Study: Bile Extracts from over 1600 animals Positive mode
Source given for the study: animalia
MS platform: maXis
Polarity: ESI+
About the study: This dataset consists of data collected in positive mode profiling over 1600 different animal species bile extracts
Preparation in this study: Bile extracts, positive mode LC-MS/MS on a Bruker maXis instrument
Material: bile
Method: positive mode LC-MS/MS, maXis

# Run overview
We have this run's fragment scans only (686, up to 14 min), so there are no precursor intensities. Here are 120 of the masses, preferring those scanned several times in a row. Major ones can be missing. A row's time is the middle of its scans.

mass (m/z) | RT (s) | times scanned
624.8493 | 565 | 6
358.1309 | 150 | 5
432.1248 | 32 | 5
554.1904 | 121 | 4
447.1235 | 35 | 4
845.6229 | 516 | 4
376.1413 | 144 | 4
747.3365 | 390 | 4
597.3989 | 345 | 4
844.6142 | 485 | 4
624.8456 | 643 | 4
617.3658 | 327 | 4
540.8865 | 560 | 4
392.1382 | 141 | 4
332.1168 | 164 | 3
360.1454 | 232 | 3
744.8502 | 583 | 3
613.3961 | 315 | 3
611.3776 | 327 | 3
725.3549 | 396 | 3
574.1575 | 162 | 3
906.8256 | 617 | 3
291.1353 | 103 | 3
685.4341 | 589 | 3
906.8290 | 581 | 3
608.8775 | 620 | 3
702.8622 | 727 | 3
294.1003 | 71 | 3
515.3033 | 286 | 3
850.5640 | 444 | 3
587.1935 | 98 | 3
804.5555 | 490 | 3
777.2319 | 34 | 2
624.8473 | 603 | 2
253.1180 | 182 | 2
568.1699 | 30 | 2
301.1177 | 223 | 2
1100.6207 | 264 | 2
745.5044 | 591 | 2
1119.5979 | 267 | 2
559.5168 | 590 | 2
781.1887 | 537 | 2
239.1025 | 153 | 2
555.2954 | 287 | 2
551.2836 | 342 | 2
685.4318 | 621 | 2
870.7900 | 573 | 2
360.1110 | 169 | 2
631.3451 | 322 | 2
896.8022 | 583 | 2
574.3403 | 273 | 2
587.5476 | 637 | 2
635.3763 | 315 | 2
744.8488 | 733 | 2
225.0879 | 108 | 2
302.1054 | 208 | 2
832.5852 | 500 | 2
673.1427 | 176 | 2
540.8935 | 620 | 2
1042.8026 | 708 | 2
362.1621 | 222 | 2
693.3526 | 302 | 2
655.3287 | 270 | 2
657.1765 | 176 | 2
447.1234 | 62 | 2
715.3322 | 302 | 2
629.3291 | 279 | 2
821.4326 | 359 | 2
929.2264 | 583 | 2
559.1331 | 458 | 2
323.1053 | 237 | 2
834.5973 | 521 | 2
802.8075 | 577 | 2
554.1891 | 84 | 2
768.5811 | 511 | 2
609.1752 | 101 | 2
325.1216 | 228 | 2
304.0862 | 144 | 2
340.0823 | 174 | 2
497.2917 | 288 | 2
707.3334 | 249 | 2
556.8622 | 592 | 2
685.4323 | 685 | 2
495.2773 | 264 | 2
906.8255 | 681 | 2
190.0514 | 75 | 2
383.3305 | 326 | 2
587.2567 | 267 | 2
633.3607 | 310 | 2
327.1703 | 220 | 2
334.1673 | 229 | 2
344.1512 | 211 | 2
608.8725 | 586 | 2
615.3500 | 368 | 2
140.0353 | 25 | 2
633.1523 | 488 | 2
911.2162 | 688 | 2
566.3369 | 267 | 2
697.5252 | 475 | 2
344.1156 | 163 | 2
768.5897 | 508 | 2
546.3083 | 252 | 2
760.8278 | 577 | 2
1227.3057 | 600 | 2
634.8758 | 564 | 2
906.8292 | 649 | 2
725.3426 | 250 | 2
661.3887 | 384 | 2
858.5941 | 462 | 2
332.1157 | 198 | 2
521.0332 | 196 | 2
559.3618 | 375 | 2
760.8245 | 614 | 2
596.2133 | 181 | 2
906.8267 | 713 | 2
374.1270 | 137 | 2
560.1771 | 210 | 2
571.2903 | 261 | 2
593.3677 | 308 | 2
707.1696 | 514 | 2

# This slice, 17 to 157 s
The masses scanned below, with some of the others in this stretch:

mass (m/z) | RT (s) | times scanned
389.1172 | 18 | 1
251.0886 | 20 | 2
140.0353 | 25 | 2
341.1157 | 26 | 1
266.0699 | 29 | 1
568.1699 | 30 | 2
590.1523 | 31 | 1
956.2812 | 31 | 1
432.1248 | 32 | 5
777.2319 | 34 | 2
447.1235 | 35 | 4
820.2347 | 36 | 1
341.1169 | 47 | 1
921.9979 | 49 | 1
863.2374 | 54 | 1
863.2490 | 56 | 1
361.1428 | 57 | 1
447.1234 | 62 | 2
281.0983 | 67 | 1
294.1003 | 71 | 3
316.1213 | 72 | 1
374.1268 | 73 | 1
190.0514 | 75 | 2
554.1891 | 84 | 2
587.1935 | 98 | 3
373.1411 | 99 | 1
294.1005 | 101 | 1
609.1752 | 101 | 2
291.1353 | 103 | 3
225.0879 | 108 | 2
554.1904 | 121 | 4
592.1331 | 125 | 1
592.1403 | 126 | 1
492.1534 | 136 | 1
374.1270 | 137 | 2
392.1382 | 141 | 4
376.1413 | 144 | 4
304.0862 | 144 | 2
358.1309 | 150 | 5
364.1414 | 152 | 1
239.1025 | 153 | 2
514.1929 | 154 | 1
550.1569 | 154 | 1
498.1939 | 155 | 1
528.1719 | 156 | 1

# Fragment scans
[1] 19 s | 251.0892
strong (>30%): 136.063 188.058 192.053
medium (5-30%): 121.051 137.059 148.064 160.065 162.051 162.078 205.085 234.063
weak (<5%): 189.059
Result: Losses from the precursor: NH3 to 234.063. Formula candidates: C7H16N4O4P+, score 0.09.

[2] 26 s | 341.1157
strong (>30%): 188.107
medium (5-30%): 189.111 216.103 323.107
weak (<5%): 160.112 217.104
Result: Formula candidates: C15H21N2O5S+, score 0.33.

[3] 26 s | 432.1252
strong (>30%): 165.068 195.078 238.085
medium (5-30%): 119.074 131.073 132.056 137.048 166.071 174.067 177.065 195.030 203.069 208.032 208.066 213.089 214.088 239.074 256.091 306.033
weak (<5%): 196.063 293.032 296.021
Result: Losses from the precursor: C6H8O6 to 256.091.

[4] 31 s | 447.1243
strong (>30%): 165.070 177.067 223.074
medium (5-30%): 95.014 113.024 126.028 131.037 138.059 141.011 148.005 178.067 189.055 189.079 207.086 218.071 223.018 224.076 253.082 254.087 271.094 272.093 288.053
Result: Losses from the precursor: C6H8O6 to 271.094. Low-mass fragments fit 113.024 C5H5O3+.

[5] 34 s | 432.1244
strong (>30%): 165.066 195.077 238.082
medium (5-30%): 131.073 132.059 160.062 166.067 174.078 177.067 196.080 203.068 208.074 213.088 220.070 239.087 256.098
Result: No confident match or formula.

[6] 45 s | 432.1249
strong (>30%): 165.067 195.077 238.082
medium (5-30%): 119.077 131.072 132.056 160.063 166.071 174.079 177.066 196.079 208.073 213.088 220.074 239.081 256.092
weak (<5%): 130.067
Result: Losses from the precursor: C6H8O6 to 256.092.

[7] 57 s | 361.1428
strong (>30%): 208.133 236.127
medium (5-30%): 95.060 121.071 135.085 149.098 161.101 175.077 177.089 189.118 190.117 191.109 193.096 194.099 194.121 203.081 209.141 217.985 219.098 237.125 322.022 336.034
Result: Low-mass fragments fit 95.060 C5H7N2+.

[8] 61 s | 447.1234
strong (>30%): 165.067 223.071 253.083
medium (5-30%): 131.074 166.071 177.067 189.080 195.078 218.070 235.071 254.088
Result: Ion formula probably C17H28KO11+. This ion alone may not settle the call. Confidence 0.55.
Peak formulas, by exact mass: 165.067 = C8H14KO+; 177.067 = C9H14KO+; 195.078 = C9H16KO2+; 223.071 = C10H16KO3+; 235.071 = C11H16KO3+; 253.083 = C11H18KO4+ loss of C6H10O7

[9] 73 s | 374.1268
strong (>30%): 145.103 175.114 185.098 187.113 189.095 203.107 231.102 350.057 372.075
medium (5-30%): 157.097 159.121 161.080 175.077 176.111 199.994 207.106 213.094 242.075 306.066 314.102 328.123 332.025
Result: Ion formula probably C16H24NO7S+. Confidence 0.61.
Peak formulas, by exact mass: 145.103 = C8H17S+; 159.121 = C9H19S+; 161.080 = C7H13O4+; 175.077 = C8H15O2S+ loss of C8H9NO5; 175.114 = C9H19OS+ loss of C7H5NO6; 176.111 = C8H18NOS+ loss of C8H6O6; 185.098 = C10H17OS+ loss of C6H7NO6; 189.095 = C9H17O2S+ loss of C7H7NO5; 203.107 = C13H15O2+ loss of C3H9NO5S; 207.106 = C9H19O3S+ loss of C7H5NO4; 213.094 = C11H17O2S+ loss of C5H7NO5; 231.102 = C14H15O3+; 306.066 = C11H16NO7S+ loss of C5H8; 328.123 = C15H22NO5S+ loss of CH2O2

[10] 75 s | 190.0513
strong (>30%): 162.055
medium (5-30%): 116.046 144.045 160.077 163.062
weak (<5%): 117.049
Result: Likely Kynurenic acid, O=C(O)c1cc(=O)c2ccccc2[nH]1 (C10H7NO3, [M+H]+). Confidence 0.79.
Peak formulas, by exact mass: 144.045 = C9H6NO+ loss of CH2O2; 162.055 = C9H8NO2+ loss of CO
Chance of each structure for C10H7NO3 [M+H]+: Kynurenic acid, O=C(O)c1cc(=O)c2ccccc2[nH]1 (0.79); 8-hydroxy-2-quinolinecarboxylic acid, O=C(O)c1ccc2cccc(O)c2n1 (0.05); something else (0.16)

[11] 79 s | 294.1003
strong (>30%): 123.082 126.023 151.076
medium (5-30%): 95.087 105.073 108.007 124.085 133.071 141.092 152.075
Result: Low-mass fragments fit 141.092 C8H13O2+, 95.087 C7H11+.

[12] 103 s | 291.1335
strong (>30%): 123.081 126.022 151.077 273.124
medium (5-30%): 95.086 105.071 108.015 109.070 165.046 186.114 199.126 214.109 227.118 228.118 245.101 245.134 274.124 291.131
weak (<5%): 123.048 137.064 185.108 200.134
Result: Ion C15H19N2O4+, likely [M+H]+ of C15H18N2O4; structure open. This scan alone may not settle the call. Confidence 0.80.
Peak formulas, by exact mass: 95.086 = C7H11+ loss of C8H8N2O4; 105.071 = C8H9+ loss of C7H10N2O4; 123.081 = C8H11O+ loss of C7H8N2O3; 185.108 = C12H13N2+ loss of C3H6O4; 227.118 = C14H15N2O+ loss of CH2O2 + H2O; 273.124 = C15H17N2O3+ loss of H2O; 291.131 = precursor

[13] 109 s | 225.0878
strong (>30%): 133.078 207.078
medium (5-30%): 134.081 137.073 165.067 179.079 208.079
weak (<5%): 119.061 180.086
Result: Losses from the precursor: H2O to 207.078. Formula candidates: C8H18O5P+, score 0.51. The first would be C8H17O5P as [M+H]+. If C8H18O5P+: assigned ions: 207.078 C8H16O4P+, 165.067 C6H14O3P+.

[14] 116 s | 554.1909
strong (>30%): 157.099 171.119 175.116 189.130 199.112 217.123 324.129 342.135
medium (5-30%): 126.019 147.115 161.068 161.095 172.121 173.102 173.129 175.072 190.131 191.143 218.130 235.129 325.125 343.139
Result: Low-mass fragments fit 173.102 C6H13N4O2+, 126.019 C5H4NO3+.

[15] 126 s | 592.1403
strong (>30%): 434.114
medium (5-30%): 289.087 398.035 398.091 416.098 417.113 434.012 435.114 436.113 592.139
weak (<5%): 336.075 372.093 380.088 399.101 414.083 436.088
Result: Formula candidates: C25H26N3O14+, score 0.15.

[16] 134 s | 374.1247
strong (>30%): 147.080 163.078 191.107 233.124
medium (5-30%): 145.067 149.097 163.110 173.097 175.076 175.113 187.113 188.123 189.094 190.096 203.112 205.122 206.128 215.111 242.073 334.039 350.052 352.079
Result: Formula candidates: C16H24NO7S+, score 0.29.

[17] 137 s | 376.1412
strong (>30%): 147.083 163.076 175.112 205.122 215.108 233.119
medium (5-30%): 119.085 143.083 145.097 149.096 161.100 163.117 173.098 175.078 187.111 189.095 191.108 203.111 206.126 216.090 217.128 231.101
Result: Ion formula probably C16H26NO7S+. This scan alone may not settle the call. Confidence 0.77.
Peak formulas, by exact mass: 119.085 = C9H11+; 147.083 = C7H15OS+; 149.096 = C10H13O+; 161.100 = C8H17OS+; 163.076 = C10H11O2+; 173.098 = C9H17OS+; 175.078 = C8H15O2S+; 175.112 = C12H15O+; 187.111 = C13H15O+; 189.095 = C9H17O2S+ loss of C7H9NO5; 203.111 = C10H19O2S+ loss of C6H7NO5; 205.122 = C13H17O2+ loss of C3H9NO5S; 231.101 = C14H15O3+; 233.119 = C11H21O3S+ loss of C5H5NO4

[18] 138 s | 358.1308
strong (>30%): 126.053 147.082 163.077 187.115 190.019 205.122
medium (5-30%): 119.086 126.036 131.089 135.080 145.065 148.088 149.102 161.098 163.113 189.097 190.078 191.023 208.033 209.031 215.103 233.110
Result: Ion formula probably C16H24NO6S+. Confidence 0.58.
Peak formulas, by exact mass: 119.086 = C9H11+; 126.036 = C6H8NS+; 131.089 = C7H15S+; 135.080 = C9H11O+; 145.065 = C10H9O+; 147.082 = C7H15OS+; 161.098 = C8H17OS+ loss of C8H7NO5; 163.077 = C10H11O2+ loss of C6H13NO4S; 187.115 = C10H19OS+ loss of C6H5NO5; 205.122 = C13H17O2+ loss of C3H7NO4S
Chance of each structure for C16H23NO6S [M+H]+: Cc1cc(C)c(C(=O)O)c(CC(C)(C)C(=O)NCCS(=O)(=O)O)c1 (in silico) (0.15); something else (0.85)

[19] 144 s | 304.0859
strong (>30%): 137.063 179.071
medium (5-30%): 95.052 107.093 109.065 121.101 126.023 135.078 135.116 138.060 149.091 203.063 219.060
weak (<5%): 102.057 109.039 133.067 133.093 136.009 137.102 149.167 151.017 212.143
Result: Low-mass fragments fit 149.091 C5H13N2O3+, 121.101 C9H13+.

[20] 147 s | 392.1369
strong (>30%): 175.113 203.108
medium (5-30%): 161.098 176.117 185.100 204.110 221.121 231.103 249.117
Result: No confident match or formula.

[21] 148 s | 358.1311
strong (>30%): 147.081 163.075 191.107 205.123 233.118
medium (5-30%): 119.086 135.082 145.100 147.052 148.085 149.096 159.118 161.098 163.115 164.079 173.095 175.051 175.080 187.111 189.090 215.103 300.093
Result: Ion formula probably C16H24NO6S+. Confidence 0.53.
Peak formulas, by exact mass: 119.086 = C9H11+; 135.082 = C6H15OS+; 145.100 = C11H13+; 147.081 = C10H11O+; 149.096 = C10H13O+; 159.118 = C12H15+ loss of C4H9NO6S; 161.098 = C8H17OS+ loss of C8H7NO5; 163.075 = C10H11O2+ loss of C6H13NO4S; 163.115 = C8H19OS+ loss of C8H5NO5; 173.095 = C12H13O+ loss of C4H11NO5S; 175.080 = C8H15O2S+ loss of C8H9NO4; 187.111 = C13H15O+ loss of C3H9NO5S; 189.090 = C12H13O2+ loss of C4H11NO4S; 191.107 = C12H15O2+ loss of C4H9NO4S; 205.123 = C13H17O2+ loss of C3H7NO4S; 233.118 = C14H17O3+ loss of C2H7NO3S

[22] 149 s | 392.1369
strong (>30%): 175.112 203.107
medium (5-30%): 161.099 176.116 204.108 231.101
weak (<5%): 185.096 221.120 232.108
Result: No annotation.

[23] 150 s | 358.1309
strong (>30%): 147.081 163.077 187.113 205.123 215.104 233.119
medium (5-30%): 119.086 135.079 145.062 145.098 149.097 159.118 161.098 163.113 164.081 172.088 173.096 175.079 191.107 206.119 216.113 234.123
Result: Ion formula probably C16H24NO6S+. Confidence 0.53.
Peak formulas, by exact mass: 119.086 = C9H11+; 135.079 = C9H11O+; 147.081 = C10H11O+; 149.097 = C10H13O+; 159.118 = C12H15+ loss of C4H9NO6S; 161.098 = C8H17OS+ loss of C8H7NO5; 163.077 = C7H15O2S+ loss of C9H9NO4; 163.113 = C8H19OS+ loss of C8H5NO5; 173.096 = C12H13O+ loss of C4H11NO5S; 175.079 = C8H15O2S+ loss of C8H9NO4; 187.113 = C10H19OS+ loss of C6H5NO5; 191.107 = C12H15O2+ loss of C4H9NO4S; 205.123 = C13H17O2+ loss of C3H7NO4S; 215.104 = C14H15O2+

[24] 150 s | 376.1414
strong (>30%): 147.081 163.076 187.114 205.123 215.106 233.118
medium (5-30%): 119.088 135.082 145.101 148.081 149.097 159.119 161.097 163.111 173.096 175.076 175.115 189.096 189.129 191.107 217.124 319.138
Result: Ion formula probably C16H26NO7S+. This scan alone may not settle the call. Confidence 0.85.
Peak formulas, by exact mass: 119.088 = C6H15S+; 145.101 = C11H13+; 147.081 = C10H11O+; 149.097 = C10H13O+; 159.119 = C9H19S+; 161.097 = C11H13O+; 163.076 = C10H11O2+; 163.111 = C11H15O+; 173.096 = C12H13O+; 175.076 = C11H11O2+; 175.115 = C9H19OS+; 187.114 = C10H19OS+ loss of C6H7NO6; 191.107 = C12H15O2+ loss of C4H11NO5S; 215.106 = C14H15O2+

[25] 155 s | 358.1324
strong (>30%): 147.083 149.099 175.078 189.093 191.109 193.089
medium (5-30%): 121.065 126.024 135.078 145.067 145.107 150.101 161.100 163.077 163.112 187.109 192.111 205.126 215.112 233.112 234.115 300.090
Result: Unassigned.

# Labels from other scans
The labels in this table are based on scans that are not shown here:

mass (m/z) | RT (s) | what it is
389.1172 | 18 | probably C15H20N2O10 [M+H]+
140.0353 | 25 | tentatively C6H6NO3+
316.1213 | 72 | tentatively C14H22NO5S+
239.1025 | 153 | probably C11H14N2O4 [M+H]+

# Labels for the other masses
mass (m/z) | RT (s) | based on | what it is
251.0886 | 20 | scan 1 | unlabelled
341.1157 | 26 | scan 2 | unlabelled
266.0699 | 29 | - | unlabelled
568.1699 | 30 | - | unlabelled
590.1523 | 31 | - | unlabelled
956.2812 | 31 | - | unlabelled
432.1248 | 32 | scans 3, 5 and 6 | unlabelled
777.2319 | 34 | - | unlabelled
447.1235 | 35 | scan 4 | unlabelled
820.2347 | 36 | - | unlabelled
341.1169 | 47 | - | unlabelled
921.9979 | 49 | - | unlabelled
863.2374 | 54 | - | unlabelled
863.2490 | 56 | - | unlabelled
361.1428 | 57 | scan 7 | unlabelled
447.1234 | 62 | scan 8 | tentatively C17H28KO11+
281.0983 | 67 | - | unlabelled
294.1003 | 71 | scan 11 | unlabelled
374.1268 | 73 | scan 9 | tentatively C16H24NO7S+
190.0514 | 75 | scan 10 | likely Kynurenic acid, C10H7NO3 [M+H]+
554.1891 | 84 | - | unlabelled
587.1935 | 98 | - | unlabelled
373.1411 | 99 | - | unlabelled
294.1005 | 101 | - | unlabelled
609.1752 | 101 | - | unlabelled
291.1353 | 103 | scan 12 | probably C15H18N2O4 [M+H]+
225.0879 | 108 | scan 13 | unlabelled
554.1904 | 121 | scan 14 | unlabelled
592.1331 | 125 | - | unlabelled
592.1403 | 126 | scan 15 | unlabelled
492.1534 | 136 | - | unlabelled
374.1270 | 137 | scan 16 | unlabelled
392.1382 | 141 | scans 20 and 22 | unlabelled
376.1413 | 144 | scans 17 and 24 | tentatively C16H26NO7S+
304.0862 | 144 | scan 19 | unlabelled
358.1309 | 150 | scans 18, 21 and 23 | tentatively C16H24NO6S+
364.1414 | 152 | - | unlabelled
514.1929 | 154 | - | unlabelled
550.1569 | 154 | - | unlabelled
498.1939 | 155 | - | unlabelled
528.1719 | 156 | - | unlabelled